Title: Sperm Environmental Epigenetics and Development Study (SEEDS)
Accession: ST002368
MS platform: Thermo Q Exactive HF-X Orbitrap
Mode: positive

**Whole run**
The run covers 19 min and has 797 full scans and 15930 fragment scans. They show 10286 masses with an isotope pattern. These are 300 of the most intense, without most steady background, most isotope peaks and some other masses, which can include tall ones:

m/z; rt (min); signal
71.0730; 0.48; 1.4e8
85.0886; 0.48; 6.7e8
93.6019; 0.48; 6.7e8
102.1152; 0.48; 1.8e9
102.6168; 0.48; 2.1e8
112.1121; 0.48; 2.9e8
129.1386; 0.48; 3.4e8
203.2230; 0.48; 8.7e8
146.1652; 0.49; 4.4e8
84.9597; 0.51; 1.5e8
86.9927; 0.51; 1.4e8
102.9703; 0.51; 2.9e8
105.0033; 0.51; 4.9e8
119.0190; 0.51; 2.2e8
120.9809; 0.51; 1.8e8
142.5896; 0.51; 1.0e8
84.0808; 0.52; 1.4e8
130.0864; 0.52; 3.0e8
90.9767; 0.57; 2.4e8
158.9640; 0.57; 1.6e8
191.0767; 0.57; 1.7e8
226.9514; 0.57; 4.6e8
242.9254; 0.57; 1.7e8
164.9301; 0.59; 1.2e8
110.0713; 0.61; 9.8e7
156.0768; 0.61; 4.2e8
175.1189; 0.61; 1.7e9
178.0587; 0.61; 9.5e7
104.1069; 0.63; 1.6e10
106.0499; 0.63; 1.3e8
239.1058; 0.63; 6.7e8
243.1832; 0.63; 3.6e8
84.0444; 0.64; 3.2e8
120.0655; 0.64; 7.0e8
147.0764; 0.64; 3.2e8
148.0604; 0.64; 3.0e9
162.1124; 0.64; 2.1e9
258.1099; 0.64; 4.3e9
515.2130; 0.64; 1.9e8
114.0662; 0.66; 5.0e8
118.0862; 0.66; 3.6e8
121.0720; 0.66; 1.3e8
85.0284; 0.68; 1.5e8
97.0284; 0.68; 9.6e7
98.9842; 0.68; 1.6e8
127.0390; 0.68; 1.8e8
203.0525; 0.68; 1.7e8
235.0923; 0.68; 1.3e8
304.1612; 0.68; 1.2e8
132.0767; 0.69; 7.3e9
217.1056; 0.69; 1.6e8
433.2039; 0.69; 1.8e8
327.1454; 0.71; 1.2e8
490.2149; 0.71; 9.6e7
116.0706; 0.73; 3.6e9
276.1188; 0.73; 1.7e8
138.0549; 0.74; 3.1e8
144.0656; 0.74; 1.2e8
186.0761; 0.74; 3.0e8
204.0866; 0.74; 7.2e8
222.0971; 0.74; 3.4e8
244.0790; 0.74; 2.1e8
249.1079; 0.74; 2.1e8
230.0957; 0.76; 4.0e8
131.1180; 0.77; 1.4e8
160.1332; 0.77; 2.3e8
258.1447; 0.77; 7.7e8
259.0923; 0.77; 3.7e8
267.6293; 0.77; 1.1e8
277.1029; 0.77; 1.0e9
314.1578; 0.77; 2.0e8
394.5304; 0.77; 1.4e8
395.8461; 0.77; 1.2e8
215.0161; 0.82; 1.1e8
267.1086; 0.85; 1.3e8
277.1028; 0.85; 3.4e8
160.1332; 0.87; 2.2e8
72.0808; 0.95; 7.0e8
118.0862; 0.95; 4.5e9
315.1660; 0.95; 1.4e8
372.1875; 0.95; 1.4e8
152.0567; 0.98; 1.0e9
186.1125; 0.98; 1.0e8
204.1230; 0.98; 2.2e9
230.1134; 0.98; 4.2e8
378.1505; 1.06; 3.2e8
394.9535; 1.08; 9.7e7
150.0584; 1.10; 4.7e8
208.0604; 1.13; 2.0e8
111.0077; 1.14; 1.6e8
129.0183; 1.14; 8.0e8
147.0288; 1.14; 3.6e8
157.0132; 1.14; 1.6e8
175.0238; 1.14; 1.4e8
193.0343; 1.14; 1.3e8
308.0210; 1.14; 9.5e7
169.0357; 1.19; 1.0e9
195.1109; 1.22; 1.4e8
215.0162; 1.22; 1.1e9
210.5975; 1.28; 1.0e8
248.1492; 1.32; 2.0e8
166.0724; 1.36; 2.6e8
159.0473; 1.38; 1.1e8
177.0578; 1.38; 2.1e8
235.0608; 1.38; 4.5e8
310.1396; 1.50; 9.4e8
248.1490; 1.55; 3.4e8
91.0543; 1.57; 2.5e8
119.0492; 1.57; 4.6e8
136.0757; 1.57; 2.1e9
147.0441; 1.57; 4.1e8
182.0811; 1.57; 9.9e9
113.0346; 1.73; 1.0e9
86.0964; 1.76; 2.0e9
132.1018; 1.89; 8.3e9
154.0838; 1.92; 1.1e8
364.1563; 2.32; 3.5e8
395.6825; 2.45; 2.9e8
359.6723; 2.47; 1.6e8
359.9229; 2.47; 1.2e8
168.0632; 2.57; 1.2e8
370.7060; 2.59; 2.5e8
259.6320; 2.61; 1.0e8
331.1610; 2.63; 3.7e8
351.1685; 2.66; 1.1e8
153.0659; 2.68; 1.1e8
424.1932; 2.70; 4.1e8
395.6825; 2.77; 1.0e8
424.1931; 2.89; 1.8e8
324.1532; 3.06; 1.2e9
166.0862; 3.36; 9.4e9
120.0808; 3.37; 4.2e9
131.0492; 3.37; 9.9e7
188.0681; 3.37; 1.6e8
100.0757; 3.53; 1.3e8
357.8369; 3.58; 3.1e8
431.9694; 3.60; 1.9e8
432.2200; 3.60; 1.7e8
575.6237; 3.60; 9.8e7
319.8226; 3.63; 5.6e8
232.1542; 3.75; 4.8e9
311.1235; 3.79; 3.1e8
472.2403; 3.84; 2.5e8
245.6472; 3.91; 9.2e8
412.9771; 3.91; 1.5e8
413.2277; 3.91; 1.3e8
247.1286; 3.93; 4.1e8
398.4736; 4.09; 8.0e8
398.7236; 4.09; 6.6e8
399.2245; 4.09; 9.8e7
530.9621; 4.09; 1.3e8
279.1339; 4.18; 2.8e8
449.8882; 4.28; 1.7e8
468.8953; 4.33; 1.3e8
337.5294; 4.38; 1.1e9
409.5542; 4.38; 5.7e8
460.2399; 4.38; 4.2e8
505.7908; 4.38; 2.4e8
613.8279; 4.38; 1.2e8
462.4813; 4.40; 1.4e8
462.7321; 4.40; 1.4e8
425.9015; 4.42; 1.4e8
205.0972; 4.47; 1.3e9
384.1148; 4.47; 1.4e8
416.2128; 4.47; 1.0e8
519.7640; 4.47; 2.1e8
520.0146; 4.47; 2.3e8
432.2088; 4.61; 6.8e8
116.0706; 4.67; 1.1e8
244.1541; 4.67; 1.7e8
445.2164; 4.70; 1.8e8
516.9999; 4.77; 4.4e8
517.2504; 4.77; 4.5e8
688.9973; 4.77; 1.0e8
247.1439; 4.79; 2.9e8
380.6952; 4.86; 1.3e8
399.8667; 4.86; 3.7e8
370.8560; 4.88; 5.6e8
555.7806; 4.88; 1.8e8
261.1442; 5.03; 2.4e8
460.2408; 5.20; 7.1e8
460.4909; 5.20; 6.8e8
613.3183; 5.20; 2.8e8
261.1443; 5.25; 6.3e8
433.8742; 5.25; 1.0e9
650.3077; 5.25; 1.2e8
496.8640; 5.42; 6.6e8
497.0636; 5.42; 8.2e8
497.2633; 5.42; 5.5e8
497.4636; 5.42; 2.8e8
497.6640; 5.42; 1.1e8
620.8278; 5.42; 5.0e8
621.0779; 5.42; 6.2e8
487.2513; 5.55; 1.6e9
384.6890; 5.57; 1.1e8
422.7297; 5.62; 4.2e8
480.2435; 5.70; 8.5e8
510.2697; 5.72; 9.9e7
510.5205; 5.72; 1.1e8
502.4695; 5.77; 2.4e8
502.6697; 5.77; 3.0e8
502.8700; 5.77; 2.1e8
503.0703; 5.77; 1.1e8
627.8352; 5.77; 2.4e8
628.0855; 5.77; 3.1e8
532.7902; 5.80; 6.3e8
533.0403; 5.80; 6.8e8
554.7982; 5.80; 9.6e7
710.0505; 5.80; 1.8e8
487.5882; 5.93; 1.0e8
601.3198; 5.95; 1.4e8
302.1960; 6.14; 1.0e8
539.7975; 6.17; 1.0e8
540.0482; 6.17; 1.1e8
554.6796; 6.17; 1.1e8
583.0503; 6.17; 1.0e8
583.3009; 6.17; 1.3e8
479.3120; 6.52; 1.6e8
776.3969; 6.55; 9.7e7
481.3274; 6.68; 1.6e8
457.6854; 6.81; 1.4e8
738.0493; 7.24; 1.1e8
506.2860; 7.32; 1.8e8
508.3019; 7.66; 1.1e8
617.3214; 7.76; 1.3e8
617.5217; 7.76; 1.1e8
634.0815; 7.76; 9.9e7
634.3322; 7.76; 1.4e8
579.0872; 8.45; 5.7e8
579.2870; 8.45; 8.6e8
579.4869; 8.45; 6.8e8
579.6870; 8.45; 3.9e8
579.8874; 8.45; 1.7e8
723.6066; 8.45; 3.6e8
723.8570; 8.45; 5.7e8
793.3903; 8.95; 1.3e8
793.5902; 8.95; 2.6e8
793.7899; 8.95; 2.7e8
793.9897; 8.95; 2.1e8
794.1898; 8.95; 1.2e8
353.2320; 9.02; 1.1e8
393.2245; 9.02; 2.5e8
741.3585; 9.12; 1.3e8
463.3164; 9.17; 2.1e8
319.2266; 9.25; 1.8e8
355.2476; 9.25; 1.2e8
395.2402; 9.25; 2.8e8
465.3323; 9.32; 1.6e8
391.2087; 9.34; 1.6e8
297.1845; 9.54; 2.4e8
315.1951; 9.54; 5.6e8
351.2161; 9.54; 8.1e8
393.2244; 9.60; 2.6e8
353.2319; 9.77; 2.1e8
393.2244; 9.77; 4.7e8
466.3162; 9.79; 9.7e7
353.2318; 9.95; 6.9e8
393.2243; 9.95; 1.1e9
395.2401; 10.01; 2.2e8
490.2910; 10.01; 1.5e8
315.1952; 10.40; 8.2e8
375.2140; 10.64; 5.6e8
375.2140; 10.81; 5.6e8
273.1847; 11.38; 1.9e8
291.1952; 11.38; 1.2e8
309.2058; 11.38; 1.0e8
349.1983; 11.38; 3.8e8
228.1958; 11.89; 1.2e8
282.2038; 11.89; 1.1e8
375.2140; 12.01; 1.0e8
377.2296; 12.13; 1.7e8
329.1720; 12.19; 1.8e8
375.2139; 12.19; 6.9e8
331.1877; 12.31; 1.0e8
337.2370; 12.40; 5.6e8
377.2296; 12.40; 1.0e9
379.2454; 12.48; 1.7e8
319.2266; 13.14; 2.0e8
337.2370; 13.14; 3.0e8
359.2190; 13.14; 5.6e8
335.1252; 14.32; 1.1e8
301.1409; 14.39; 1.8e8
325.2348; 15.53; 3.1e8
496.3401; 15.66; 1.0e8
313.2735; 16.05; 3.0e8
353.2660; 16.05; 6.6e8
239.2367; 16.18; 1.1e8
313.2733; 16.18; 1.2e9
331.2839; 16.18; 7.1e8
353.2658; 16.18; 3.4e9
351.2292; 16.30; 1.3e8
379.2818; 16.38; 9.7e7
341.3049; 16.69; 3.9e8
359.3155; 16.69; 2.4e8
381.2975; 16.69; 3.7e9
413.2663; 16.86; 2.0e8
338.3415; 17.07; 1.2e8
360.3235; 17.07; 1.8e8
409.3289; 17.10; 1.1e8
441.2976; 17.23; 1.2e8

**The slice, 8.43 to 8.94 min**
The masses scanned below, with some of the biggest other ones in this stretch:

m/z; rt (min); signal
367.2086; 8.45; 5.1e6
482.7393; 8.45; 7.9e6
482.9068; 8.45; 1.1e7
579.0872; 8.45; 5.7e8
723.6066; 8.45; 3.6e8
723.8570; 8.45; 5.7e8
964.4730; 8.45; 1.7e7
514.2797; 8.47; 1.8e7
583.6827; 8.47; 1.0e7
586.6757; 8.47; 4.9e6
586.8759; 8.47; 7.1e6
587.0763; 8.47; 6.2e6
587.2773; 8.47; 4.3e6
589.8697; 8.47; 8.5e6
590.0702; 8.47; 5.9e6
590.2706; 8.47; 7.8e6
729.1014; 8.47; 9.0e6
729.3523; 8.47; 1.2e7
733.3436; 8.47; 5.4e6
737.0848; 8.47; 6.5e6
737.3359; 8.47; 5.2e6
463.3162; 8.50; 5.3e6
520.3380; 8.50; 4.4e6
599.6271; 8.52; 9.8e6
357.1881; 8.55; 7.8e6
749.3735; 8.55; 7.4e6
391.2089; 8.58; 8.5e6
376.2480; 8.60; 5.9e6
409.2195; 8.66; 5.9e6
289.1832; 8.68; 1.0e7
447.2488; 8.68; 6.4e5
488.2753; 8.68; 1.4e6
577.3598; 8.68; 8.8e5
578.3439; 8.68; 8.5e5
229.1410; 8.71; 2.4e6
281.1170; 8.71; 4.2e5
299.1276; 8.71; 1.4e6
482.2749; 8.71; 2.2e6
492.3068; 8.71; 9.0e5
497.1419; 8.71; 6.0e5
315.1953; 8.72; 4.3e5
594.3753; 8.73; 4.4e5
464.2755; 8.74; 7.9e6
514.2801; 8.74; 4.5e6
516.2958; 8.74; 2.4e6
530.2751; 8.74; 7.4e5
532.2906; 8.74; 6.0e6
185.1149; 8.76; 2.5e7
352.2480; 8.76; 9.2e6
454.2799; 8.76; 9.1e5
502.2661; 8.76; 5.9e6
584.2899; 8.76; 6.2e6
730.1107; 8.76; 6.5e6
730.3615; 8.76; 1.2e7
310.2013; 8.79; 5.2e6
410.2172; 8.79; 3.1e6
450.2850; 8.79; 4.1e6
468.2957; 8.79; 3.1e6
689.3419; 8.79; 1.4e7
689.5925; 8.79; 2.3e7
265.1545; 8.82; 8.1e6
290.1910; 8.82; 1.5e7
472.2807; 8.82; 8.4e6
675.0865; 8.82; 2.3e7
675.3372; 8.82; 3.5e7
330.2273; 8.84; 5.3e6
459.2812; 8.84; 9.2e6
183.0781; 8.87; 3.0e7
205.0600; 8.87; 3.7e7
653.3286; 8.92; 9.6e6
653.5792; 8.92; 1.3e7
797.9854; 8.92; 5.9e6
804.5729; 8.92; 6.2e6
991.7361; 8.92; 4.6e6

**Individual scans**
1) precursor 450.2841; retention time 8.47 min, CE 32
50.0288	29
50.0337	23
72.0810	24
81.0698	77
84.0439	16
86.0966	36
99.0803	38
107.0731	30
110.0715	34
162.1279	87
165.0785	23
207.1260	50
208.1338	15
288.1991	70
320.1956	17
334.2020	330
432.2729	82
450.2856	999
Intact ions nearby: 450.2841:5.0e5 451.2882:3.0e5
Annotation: Tentative composition C25H40NO6+.
Annotated peaks:
- m/z 72.0810 C4H10N+
- m/z 81.0698 C6H9+
- m/z 84.0439 C4H6NO+
- m/z 86.0966 C5H12N+
- m/z 99.0803 C6H11O+
- m/z 162.1279 C11H16N+
- m/z 207.1260 C12H17NO2+•
- m/z 208.1338 C12H18NO2+
- m/z 334.2020 C19H28NO4+
- m/z 450.2856 C25H40NO6+ (precursor)

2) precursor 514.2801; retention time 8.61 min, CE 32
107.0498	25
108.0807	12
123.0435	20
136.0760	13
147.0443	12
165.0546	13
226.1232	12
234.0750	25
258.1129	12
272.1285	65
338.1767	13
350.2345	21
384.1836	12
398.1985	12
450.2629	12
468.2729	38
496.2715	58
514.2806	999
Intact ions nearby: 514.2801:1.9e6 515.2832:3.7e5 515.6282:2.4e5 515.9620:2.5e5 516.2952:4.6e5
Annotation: The ion is C29H40NO7+.
Annotated peaks:
- m/z 107.0498 C7H7O+
- m/z 108.0807 C7H10N+
- m/z 123.0435 C7H7O2+
- m/z 136.0760 C8H10NO+
- m/z 147.0443 C9H7O2+
- m/z 165.0546 C9H9O3+
- m/z 226.1232 C15H16NO+
- m/z 258.1129 C15H16NO3+
- m/z 272.1285 C16H18NO3+
- m/z 450.2629 C28H36NO4+ loss of CH2O2 + H2O
- m/z 496.2715 C29H38NO6+ loss of H2O
- m/z 514.2806 C29H40NO7+ (precursor)

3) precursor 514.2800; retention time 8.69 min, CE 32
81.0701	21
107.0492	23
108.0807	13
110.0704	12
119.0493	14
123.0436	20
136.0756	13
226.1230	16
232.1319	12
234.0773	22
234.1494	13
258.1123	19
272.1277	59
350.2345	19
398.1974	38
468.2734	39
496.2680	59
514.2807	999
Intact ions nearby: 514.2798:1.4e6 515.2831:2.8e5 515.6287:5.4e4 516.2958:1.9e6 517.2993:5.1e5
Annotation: The ion is C29H40NO7+.
Annotated peaks:
- m/z 81.0701 C6H9+
- m/z 107.0492 C7H7O+
- m/z 108.0807 C7H10N+
- m/z 119.0493 C8H7O+
- m/z 123.0436 C7H7O2+
- m/z 136.0756 C8H10NO+
- m/z 226.1230 C15H16NO+
- m/z 234.1494 C14H20NO2+
- m/z 258.1123 C15H16NO3+
- m/z 272.1277 C16H18NO3+
- m/z 398.1974 C23H28NO5+
- m/z 468.2734 C28H38NO5+ loss of CH2O2
- m/z 496.2680 C29H38NO6+ loss of H2O
- m/z 514.2807 C29H40NO7+ (precursor)

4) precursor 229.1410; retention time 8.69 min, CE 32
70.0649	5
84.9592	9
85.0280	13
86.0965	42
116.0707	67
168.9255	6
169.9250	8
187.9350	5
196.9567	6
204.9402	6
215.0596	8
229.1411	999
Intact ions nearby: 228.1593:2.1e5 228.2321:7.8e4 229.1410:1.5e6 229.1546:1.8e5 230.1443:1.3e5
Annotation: Reads as inorganic or metal-containing ion. This scan alone may not settle the call.

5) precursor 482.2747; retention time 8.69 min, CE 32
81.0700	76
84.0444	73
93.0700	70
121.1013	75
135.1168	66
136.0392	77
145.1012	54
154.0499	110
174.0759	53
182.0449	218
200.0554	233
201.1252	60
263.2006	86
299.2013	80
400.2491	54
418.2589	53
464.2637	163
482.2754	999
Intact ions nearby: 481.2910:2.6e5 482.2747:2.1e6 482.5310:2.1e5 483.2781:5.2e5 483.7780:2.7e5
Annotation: Tentative composition C25H40NO8+.
Annotated peaks:
- m/z 81.0700 C6H9+
- m/z 84.0444 C4H6NO+
- m/z 93.0700 C7H9+
- m/z 121.1013 C9H13+
- m/z 135.1168 C10H15+
- m/z 136.0392 C7H6NO2+
- m/z 145.1012 C11H13+
- m/z 154.0499 C7H8NO3+
- m/z 174.0759 C7H12NO4+
- m/z 182.0449 C8H8NO4+
- m/z 200.0554 C8H10NO5+
- m/z 263.2006 C17H27O2+
- m/z 299.2013 C20H27O2+
- m/z 400.2491 C24H34NO4+
- m/z 418.2589 C24H36NO5+ loss of CH2O2 + H2O
- m/z 464.2637 C25H38NO7+ loss of H2O
- m/z 482.2754 C25H40NO8+ (precursor)

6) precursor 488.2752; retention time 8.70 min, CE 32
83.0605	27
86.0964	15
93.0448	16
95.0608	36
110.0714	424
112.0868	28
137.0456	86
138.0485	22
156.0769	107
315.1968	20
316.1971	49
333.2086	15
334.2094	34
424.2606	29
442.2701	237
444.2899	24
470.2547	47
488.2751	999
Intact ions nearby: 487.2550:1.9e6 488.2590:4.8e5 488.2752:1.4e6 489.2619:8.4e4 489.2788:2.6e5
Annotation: Tentative composition C26H38N3O6+. This ion alone may not settle the call.
Annotated peaks:
- m/z 83.0605 C4H7N2+
- m/z 95.0608 C5H7N2+
- m/z 110.0714 C5H8N3+
- m/z 112.0868 C5H10N3+
- m/z 156.0769 C6H10N3O2+
- m/z 315.1968 C20H27O3+
- m/z 424.2606 C25H34N3O3+ loss of CH2O2 + H2O
- m/z 442.2701 C25H36N3O4+ loss of CH2O2
- m/z 488.2751 C26H38N3O6+ (precursor)

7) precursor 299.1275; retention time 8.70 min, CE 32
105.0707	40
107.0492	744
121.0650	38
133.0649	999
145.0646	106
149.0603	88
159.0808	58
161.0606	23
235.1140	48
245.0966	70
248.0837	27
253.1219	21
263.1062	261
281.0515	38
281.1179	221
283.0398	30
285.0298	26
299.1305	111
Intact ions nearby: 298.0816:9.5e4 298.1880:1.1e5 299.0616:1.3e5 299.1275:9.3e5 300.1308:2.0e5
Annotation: [M+H]+, C18H18O4, O=C1OCC(Cc2cccc(O)c2)C1Cc1cccc(O)c1, Enterolactone [level 2]. Compound class: Lignans, neolignans and related compounds / Furanoid lignans.
Annotated peaks:
- m/z 105.0707 C8H9+
- m/z 107.0492 C7H7O+
- m/z 121.0650 C8H9O+
- m/z 133.0649 C9H9O+
- m/z 145.0646 C10H9O+
- m/z 149.0603 C9H9O2+
- m/z 159.0808 C11H11O+
- m/z 161.0606 C10H9O2+
- m/z 245.0966 C18H13O+ loss of 3 H2O
- m/z 253.1219 C17H17O2+ loss of CH2O2
- m/z 263.1062 C18H15O2+ loss of 2 H2O
- m/z 281.1179 C18H17O3+ loss of H2O
- m/z 299.1305 C18H19O4+ (precursor)

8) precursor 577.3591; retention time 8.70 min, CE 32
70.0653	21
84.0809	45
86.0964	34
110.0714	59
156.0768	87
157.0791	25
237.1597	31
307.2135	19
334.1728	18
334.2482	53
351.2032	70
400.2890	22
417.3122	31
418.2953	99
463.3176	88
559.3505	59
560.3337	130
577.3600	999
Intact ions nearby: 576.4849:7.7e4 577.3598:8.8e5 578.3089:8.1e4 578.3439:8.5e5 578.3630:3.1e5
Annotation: Tentative composition C30H49N4O7+.
Annotated peaks:
- m/z 70.0653 C4H8N+
- m/z 84.0809 C5H10N+
- m/z 86.0964 C5H12N+
- m/z 110.0714 C5H8N3+
- m/z 156.0768 C6H10N3O2+
- m/z 237.1597 C13H21N2O2+
- m/z 307.2135 C16H27N4O2+
- m/z 334.2482 C19H32N3O2+
- m/z 351.2032 C17H27N4O4+
- m/z 400.2890 C28H36N2+•
- m/z 417.3122 C25H41N2O3+
- m/z 418.2953 C25H40NO4+
- m/z 463.3176 C26H43N2O5+
- m/z 559.3505 C30H47N4O6+ loss of H2O
- m/z 560.3337 C30H46N3O7+ loss of NH3
- m/z 577.3600 C30H49N4O7+ (precursor)

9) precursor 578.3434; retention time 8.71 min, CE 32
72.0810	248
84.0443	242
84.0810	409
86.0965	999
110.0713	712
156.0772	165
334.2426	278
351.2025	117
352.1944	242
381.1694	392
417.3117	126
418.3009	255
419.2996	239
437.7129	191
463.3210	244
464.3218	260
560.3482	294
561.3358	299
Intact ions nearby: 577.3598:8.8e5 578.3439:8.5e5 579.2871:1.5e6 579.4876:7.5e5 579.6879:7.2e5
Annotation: Small ions: 156.0772 C6H10N3O2+, 110.0713 C5H8N3+, 86.0965 C5H12N+, 84.0810 C5H10N+, 84.0443 C4H6NO+, 72.0810 C4H10N+. No formula scored well. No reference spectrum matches. The spectrum may be mixed.

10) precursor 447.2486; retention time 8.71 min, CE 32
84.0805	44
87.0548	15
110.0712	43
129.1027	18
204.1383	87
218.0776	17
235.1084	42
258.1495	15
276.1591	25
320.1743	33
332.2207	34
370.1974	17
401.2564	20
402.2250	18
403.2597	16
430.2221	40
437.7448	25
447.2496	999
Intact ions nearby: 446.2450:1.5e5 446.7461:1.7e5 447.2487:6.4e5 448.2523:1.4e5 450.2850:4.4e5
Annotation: Tentative composition C24H35N2O6+. This scan alone may not settle the call.
Annotated peaks:
- m/z 84.0805 C5H10N+
- m/z 87.0548 C3H7N2O+
- m/z 129.1027 C6H13N2O+
- m/z 204.1383 C13H18NO+
- m/z 235.1084 C12H15N2O3+
- m/z 258.1495 C16H20NO2+
- m/z 276.1591 C16H22NO3+
- m/z 320.1743 C17H24N2O4+•
- m/z 403.2597 C23H35N2O4+ loss of CO2
- m/z 430.2221 C24H32NO6+ loss of NH3
- m/z 447.2496 C24H35N2O6+ (precursor)

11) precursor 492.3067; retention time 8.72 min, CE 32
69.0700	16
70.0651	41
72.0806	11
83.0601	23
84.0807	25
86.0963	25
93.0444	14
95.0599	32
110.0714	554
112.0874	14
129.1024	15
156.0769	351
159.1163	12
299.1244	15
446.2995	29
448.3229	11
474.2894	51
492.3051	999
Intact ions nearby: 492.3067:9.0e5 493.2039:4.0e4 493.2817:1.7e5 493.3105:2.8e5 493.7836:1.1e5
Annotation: Likely formula C26H41N3O6 ([M+H]+, ion C26H42N3O6+).
Ranked candidates for C26H41N3O6 [M+H]+:
- CCCCCC(O)C=CC1C(O)CC(=O)C1CCCCCCC(=O)NC(Cc1cnc[nH]1)C(=O)O (in silico): 17%
- not listed: 83%
Annotated peaks:
- m/z 70.0651 C4H8N+
- m/z 83.0601 C4H7N2+
- m/z 84.0807 C5H10N+
- m/z 86.0963 C5H12N+
- m/z 95.0599 C5H7N2+
- m/z 110.0714 C5H8N3+
- m/z 156.0769 C6H10N3O2+
- m/z 492.3051 C26H42N3O6+ (precursor)

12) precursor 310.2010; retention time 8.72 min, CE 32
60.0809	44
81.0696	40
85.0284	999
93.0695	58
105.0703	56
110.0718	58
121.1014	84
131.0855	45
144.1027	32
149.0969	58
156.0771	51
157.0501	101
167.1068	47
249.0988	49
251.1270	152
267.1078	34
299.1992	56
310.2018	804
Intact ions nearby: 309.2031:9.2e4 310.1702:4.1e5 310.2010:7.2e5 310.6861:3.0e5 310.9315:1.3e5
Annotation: The ion is C17H28NO4+. Likely class: Fatty Acyls.
Annotated peaks:
- m/z 60.0809 C3H10N+
- m/z 81.0696 C6H9+
- m/z 85.0284 C4H5O2+
- m/z 93.0695 C7H9+
- m/z 105.0703 C8H9+
- m/z 121.1014 C9H13+
- m/z 131.0855 C10H11+
- m/z 149.0969 C10H13O+
- m/z 157.0501 C7H9O4+
- m/z 167.1068 C10H15O2+
- m/z 251.1270 C14H19O4+ loss of C3H9N
- m/z 310.2018 C17H28NO4+ (precursor)

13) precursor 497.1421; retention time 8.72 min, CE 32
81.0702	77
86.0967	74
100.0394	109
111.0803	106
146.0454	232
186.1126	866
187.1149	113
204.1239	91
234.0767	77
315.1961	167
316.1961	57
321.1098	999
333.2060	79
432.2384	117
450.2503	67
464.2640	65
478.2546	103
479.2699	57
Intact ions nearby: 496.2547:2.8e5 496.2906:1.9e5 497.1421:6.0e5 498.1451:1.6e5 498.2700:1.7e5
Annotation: Losses from the precursor: C6H8O6 to 321.1098. Small ions: 111.0803 C7H11O+, 100.0394 C4H6NO2+, 86.0967 C5H12N+, 81.0702 C6H9+. No formula scored well. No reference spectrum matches.

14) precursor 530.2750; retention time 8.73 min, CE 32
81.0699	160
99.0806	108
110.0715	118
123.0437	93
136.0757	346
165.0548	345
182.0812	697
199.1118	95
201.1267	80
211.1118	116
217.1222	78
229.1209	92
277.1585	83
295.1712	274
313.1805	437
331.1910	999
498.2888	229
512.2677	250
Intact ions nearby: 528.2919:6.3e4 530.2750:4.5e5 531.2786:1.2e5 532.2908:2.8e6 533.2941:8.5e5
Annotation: Tentative composition C29H40NO8+.
Annotated peaks:
- m/z 81.0699 C6H9+
- m/z 99.0806 C6H11O+
- m/z 123.0437 C7H7O2+
- m/z 165.0548 C9H9O3+
- m/z 182.0812 C9H12NO3+
- m/z 199.1118 C14H15O+
- m/z 201.1267 C14H17O+
- m/z 211.1118 C15H15O+
- m/z 217.1222 C14H17O2+
- m/z 277.1585 C20H21O+
- m/z 313.1805 C20H25O3+
- m/z 331.1910 C20H27O4+

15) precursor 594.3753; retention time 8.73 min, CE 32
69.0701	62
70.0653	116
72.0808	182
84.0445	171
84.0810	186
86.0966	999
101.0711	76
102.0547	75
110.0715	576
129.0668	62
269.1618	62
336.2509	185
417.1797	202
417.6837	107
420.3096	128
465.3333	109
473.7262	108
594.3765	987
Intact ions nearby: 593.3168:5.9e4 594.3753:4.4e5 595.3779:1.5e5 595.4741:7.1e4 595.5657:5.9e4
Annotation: Losses from the precursor: C5H7NO3 to 465.3333. Formula candidates: C31H52N3O8+, score 0.56. If C31H52N3O8+: assigned ions: 465.3333 C26H45N2O5+, 420.3096 C25H42NO4+, 129.0668 C5H9N2O2+, 110.0715 C5H8N3+, 102.0547 C4H8NO2+, 101.0711 C4H9N2O+, 86.0966 C5H12N+, 84.0810 C5H10N+, 84.0445 C4H6NO+, 72.0808 C4H10N+, 70.0653 C4H8N+, 69.0701 C5H9+. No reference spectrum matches.

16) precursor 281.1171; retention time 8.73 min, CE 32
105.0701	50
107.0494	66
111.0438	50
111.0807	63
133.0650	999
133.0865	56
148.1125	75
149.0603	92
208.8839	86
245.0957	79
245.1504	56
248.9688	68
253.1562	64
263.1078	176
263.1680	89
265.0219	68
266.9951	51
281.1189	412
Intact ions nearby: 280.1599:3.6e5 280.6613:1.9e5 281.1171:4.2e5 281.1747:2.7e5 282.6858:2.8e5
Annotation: Appears at about the same time as scan 7, and the two masses fit one molecule, C18H18O4, as [M+H]+ there and [M+H-H2O]+ here. The ion is then C18H17O3+.
Ranked candidates for C18H18O4 [M+H-H2O]+:
- Enterolactone, O=C1OCC(Cc2cccc(O)c2)C1Cc1cccc(O)c1: 26%
- 3,4-bis[(4-hydroxyphenyl)methyl]oxolan-2-one, O=C1OCC(Cc2ccc(O)cc2)C1Cc1ccc(O)cc1: 4%
- not listed: 70%
Annotated peaks:
- m/z 105.0701 C8H9+
- m/z 107.0494 C7H7O+
- m/z 111.0438 C6H7O2+
- m/z 111.0807 C7H11O+
- m/z 133.0650 C9H9O+
- m/z 149.0603 C9H9O2+
- m/z 245.0957 C18H13O+ loss of 2 H2O
- m/z 263.1078 C18H15O2+ loss of H2O
- m/z 281.1189 C18H17O3+ (precursor)

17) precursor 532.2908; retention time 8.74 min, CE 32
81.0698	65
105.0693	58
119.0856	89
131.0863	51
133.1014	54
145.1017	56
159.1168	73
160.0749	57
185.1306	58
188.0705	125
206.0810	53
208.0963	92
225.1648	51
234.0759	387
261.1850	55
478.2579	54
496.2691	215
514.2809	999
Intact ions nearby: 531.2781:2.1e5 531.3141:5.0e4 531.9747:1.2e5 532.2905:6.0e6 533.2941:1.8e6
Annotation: Tentative composition C29H42NO8+.
Annotated peaks:
- m/z 81.0698 C6H9+
- m/z 105.0693 C8H9+
- m/z 119.0856 C9H11+
- m/z 131.0863 C10H11+
- m/z 133.1014 C10H13+
- m/z 145.1017 C11H13+
- m/z 159.1168 C12H15+
- m/z 160.0749 C10H10NO+
- m/z 188.0705 C11H10NO2+
- m/z 206.0810 C11H12NO3+
- m/z 208.0963 C11H14NO3+
- m/z 225.1648 C17H21+
- m/z 234.0759 C12H12NO4+
- m/z 261.1850 C17H25O2+
- m/z 478.2579 C29H36NO5+ loss of 3 H2O
- m/z 496.2691 C29H38NO6+ loss of 2 H2O
- m/z 514.2809 C29H40NO7+ loss of H2O

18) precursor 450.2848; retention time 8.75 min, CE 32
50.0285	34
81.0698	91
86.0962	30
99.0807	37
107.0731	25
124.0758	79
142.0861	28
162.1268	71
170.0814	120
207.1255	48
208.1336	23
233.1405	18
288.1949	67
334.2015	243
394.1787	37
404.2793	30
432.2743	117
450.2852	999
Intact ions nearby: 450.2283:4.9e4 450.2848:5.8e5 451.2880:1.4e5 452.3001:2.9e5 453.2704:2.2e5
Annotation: Tentative composition C25H40NO6+.
Annotated peaks:
- m/z 81.0698 C6H9+
- m/z 86.0962 C5H12N+
- m/z 99.0807 C6H11O+
- m/z 107.0731 C7H9N+•
- m/z 124.0758 C7H10NO+
- m/z 142.0861 C7H12NO2+
- m/z 170.0814 C8H12NO3+
- m/z 207.1255 C12H17NO2+•
- m/z 208.1336 C12H18NO2+
- m/z 288.1949 C18H26NO2+
- m/z 334.2015 C19H28NO4+
- m/z 404.2793 C24H38NO4+ loss of CH2O2
- m/z 432.2743 C25H38NO5+ loss of H2O
- m/z 450.2852 C25H40NO6+ (precursor)

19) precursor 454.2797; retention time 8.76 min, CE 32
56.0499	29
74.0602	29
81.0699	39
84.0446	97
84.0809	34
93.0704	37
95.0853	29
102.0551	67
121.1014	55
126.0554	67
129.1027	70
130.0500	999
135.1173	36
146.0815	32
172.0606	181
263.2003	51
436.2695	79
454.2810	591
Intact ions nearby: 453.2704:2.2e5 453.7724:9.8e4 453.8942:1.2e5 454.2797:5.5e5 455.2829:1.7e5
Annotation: Tentative composition C24H40NO7+.
Annotated peaks:
- m/z 84.0446 C4H6NO+
- m/z 102.0551 C4H8NO2+
- m/z 121.1014 C9H13+
- m/z 126.0554 C6H8NO2+
- m/z 130.0500 C5H8NO3+
- m/z 172.0606 C7H10NO4+
- m/z 263.2003 C17H27O2+
- m/z 436.2695 C24H38NO6+ loss of H2O
- m/z 454.2810 C24H40NO7+ (precursor)

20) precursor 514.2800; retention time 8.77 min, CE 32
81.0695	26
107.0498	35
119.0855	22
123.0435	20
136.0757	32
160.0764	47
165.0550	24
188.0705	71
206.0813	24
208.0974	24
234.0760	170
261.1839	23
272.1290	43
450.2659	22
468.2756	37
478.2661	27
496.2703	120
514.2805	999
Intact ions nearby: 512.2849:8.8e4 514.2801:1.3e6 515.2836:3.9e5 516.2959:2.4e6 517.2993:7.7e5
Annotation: Comes out with scan 17, whose fragments include this mass, so it may be a piece formed before the scan. From this scan alone: Tentative composition C29H40NO7+.
Annotated peaks:
- m/z 81.0695 C6H9+
- m/z 107.0498 C7H7O+
- m/z 119.0855 C9H11+
- m/z 123.0435 C7H7O2+
- m/z 136.0757 C8H10NO+
- m/z 160.0764 C10H10NO+
- m/z 165.0550 C9H9O3+
- m/z 188.0705 C11H10NO2+
- m/z 206.0813 C11H12NO3+
- m/z 208.0974 C11H14NO3+
- m/z 234.0760 C12H12NO4+
- m/z 272.1290 C16H18NO3+
- m/z 450.2659 C28H36NO4+ loss of CH2O2 + H2O
- m/z 468.2756 C28H38NO5+ loss of CH2O2
- m/z 496.2703 C29H38NO6+ loss of H2O
- m/z 514.2805 C29H40NO7+ (precursor)

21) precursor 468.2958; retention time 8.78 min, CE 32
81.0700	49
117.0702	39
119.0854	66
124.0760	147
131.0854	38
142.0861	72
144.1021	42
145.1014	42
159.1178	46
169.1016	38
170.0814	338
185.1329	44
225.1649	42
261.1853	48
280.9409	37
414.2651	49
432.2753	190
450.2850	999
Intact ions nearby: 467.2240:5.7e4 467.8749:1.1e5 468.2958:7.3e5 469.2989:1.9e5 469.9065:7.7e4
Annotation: The ion is C25H42NO7+.
Annotated peaks:
- m/z 81.0700 C6H9+
- m/z 119.0854 C9H11+
- m/z 124.0760 C7H10NO+
- m/z 142.0861 C7H12NO2+
- m/z 144.1021 C7H14NO2+
- m/z 145.1014 C11H13+
- m/z 159.1178 C12H15+
- m/z 170.0814 C8H12NO3+
- m/z 185.1329 C14H17+
- m/z 261.1853 C17H25O2+
- m/z 414.2651 C25H36NO4+ loss of 3 H2O
- m/z 432.2753 C25H38NO5+ loss of 2 H2O
- m/z 450.2850 C25H40NO6+ loss of H2O

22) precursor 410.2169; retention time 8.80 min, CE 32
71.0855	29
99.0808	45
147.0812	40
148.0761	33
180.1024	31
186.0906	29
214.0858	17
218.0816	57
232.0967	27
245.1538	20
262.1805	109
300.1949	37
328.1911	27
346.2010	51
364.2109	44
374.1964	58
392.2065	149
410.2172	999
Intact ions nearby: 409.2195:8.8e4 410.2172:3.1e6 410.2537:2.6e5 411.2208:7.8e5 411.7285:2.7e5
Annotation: Likely formula C21H31NO7 ([M+H]+, ion C21H32NO7+).
Annotated peaks:
- m/z 71.0855 C5H11+
- m/z 99.0808 C6H11O+
- m/z 147.0812 C10H11O+
- m/z 148.0761 C9H10NO+
- m/z 180.1024 C10H14NO2+
- m/z 186.0906 C12H12NO+
- m/z 214.0858 C13H12NO2+
- m/z 218.0816 C12H12NO3+
- m/z 232.0967 C13H14NO3+
- m/z 245.1538 C16H21O2+
- m/z 262.1805 C16H24NO2+
- m/z 300.1949 C19H26NO2+
- m/z 328.1911 C20H26NO3+
- m/z 346.2010 C20H28NO4+ loss of CH2O2 + H2O
- m/z 364.2109 C20H30NO5+ loss of CH2O2
- m/z 374.1964 C21H28NO5+ loss of 2 H2O
- m/z 392.2065 C21H30NO6+ loss of H2O
- m/z 410.2172 C21H32NO7+ (precursor)

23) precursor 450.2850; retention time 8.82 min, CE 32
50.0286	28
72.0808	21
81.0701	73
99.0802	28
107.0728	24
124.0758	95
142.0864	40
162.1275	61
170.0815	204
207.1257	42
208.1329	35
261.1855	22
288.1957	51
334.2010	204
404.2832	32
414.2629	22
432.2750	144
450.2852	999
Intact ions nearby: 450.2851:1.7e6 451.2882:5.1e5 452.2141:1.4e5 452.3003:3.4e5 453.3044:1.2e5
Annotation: Appears at about the same time as scan 21, whose fragments include this mass, so it may be a piece formed before the scan. Without that clue: The ion is C25H40NO6+.
Annotated peaks:
- m/z 72.0808 C4H10N+
- m/z 81.0701 C6H9+
- m/z 99.0802 C6H11O+
- m/z 107.0728 C7H9N+•
- m/z 124.0758 C7H10NO+
- m/z 142.0864 C7H12NO2+
- m/z 162.1275 C11H16N+
- m/z 170.0815 C8H12NO3+
- m/z 207.1257 C12H17NO2+•
- m/z 208.1329 C12H18NO2+
- m/z 261.1855 C17H25O2+
- m/z 288.1957 C18H26NO2+
- m/z 334.2010 C19H28NO4+
- m/z 414.2629 C25H36NO4+ loss of 2 H2O
- m/z 432.2750 C25H38NO5+ loss of H2O
- m/z 450.2852 C25H40NO6+ (precursor)

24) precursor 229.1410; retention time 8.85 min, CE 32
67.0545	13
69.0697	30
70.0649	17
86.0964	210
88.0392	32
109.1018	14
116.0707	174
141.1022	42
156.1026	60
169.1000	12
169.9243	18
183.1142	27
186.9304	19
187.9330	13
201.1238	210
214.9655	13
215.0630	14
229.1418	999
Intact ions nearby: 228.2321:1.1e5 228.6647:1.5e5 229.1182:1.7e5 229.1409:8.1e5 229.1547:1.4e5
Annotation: Reads as inorganic or metal-containing ion. This scan alone may not settle the call.

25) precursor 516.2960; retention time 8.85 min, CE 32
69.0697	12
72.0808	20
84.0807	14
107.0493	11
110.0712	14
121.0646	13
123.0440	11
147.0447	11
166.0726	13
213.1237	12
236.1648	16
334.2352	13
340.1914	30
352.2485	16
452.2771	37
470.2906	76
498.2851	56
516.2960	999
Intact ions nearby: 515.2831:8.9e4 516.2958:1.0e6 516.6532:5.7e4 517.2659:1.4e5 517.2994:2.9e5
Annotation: Likely formula C29H41NO7 ([M+H]+, ion C29H42NO7+).
Annotated peaks:
- m/z 69.0697 C5H9+
- m/z 72.0808 C4H10N+
- m/z 84.0807 C5H10N+
- m/z 107.0493 C7H7O+
- m/z 121.0646 C8H9O+
- m/z 123.0440 C7H7O2+
- m/z 147.0447 C9H7O2+
- m/z 236.1648 C14H22NO2+
- m/z 340.1914 C21H26NO3+
- m/z 352.2485 C20H34NO4+
- m/z 452.2771 C25H40O7+•
- m/z 470.2906 C28H40NO5+ loss of CH2O2
- m/z 498.2851 C29H40NO6+ loss of H2O
- m/z 516.2960 C29H42NO7+ (precursor)

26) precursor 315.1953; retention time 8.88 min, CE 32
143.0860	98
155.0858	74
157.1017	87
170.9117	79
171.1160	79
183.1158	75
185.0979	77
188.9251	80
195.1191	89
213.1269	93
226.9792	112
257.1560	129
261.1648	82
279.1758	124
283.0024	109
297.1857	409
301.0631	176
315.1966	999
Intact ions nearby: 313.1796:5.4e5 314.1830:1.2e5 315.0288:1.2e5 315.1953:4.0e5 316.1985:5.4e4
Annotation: The ion is C20H27O3+.

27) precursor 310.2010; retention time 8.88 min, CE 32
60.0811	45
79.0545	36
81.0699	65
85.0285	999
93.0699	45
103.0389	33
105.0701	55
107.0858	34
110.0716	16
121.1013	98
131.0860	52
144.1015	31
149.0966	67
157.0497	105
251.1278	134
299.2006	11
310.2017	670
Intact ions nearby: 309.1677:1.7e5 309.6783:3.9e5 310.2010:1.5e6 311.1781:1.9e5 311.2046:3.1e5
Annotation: Fragments are those of a acylcarnitine. Mass fits CAR 10:3, C17H27NO4, as [M+H]+. Double-bond position and branching are not determined.
Annotated peaks:
- m/z 60.0811 C3H10N+
- m/z 81.0699 C6H9+
- m/z 85.0285 C4H5O2+
- m/z 93.0699 C7H9+
- m/z 105.0701 C8H9+
- m/z 121.1013 C9H13+
- m/z 131.0860 C10H11+
- m/z 149.0966 C10H13O+
- m/z 157.0497 C7H9O4+
- m/z 251.1278 C14H19O4+ loss of C3H9N
- m/z 310.2017 C17H28NO4+ (precursor)

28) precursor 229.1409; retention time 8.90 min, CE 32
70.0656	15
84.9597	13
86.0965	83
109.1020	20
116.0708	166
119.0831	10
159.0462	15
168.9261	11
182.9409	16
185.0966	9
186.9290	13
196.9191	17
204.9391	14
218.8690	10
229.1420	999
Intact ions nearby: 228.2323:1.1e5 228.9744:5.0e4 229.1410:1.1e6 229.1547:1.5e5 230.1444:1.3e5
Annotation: Reads as inorganic or metal-containing ion. This scan alone may not settle the call.

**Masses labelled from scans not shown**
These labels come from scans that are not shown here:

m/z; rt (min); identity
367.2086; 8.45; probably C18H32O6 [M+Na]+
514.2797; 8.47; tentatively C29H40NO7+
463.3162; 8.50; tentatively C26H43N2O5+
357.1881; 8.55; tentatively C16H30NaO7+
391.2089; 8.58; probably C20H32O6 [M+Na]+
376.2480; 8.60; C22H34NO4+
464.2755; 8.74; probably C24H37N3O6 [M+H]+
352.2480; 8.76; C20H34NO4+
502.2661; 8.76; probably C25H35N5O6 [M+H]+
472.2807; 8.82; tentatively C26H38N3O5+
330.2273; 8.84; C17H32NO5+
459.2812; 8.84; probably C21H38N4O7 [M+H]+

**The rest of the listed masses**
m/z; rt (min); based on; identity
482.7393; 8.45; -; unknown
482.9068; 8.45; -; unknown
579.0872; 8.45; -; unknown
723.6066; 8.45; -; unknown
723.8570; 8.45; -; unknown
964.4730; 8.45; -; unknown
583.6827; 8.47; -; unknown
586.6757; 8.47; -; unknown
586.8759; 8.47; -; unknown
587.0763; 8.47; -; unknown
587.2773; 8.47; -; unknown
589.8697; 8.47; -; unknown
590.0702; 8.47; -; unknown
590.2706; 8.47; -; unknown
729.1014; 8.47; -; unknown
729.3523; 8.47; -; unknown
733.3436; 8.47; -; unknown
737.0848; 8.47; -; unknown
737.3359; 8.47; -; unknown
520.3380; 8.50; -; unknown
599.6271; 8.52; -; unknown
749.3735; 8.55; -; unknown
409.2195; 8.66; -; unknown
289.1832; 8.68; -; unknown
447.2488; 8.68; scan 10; tentatively C24H35N2O6+
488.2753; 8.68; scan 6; tentatively C26H38N3O6+
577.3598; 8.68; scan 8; tentatively C30H49N4O7+
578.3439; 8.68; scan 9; unknown
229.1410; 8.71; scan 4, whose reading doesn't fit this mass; unknown
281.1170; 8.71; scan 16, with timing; probably [M+H-H2O]+ of the molecule that gives 299.1276 (putatively Enterolactone)
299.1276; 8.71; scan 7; putatively Enterolactone, C18H18O4 [M+H]+
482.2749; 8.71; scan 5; tentatively C25H40NO8+
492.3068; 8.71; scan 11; probably C26H41N3O6 [M+H]+
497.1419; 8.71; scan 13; unknown
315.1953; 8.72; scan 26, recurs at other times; probably C20H27O3+ (perhaps background, or a peak's tail)
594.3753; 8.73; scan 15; unknown
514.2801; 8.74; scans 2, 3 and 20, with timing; C29H40NO7+, probably an in-source fragment of the molecule that gives 532.2906 (tentatively C29H42NO8+)
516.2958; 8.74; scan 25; probably C29H41NO7 [M+H]+
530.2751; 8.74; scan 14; tentatively C29H40NO8+
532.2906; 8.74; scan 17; tentatively C29H42NO8+
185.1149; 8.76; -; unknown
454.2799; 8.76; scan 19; tentatively C24H40NO7+
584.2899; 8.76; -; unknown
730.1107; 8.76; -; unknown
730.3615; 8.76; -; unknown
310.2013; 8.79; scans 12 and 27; CAR 10:3, C17H27NO4 [M+H]+
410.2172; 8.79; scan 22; probably C21H31NO7 [M+H]+
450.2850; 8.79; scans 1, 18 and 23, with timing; C25H40NO6+, probably an in-source fragment of the molecule that gives 468.2957 (C25H42NO7+)
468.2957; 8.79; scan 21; C25H42NO7+
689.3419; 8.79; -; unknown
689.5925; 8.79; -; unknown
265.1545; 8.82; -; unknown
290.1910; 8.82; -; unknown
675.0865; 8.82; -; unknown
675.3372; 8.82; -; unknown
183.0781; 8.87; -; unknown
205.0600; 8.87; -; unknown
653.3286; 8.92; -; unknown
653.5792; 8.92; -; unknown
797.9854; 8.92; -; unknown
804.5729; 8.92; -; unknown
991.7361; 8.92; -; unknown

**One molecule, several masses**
- At 8.71 min, 2 masses probably come from one molecule, putatively Enterolactone (C18H18O4): 299.1276 [M+H]+ and 281.1170 [M+H-H2O]+.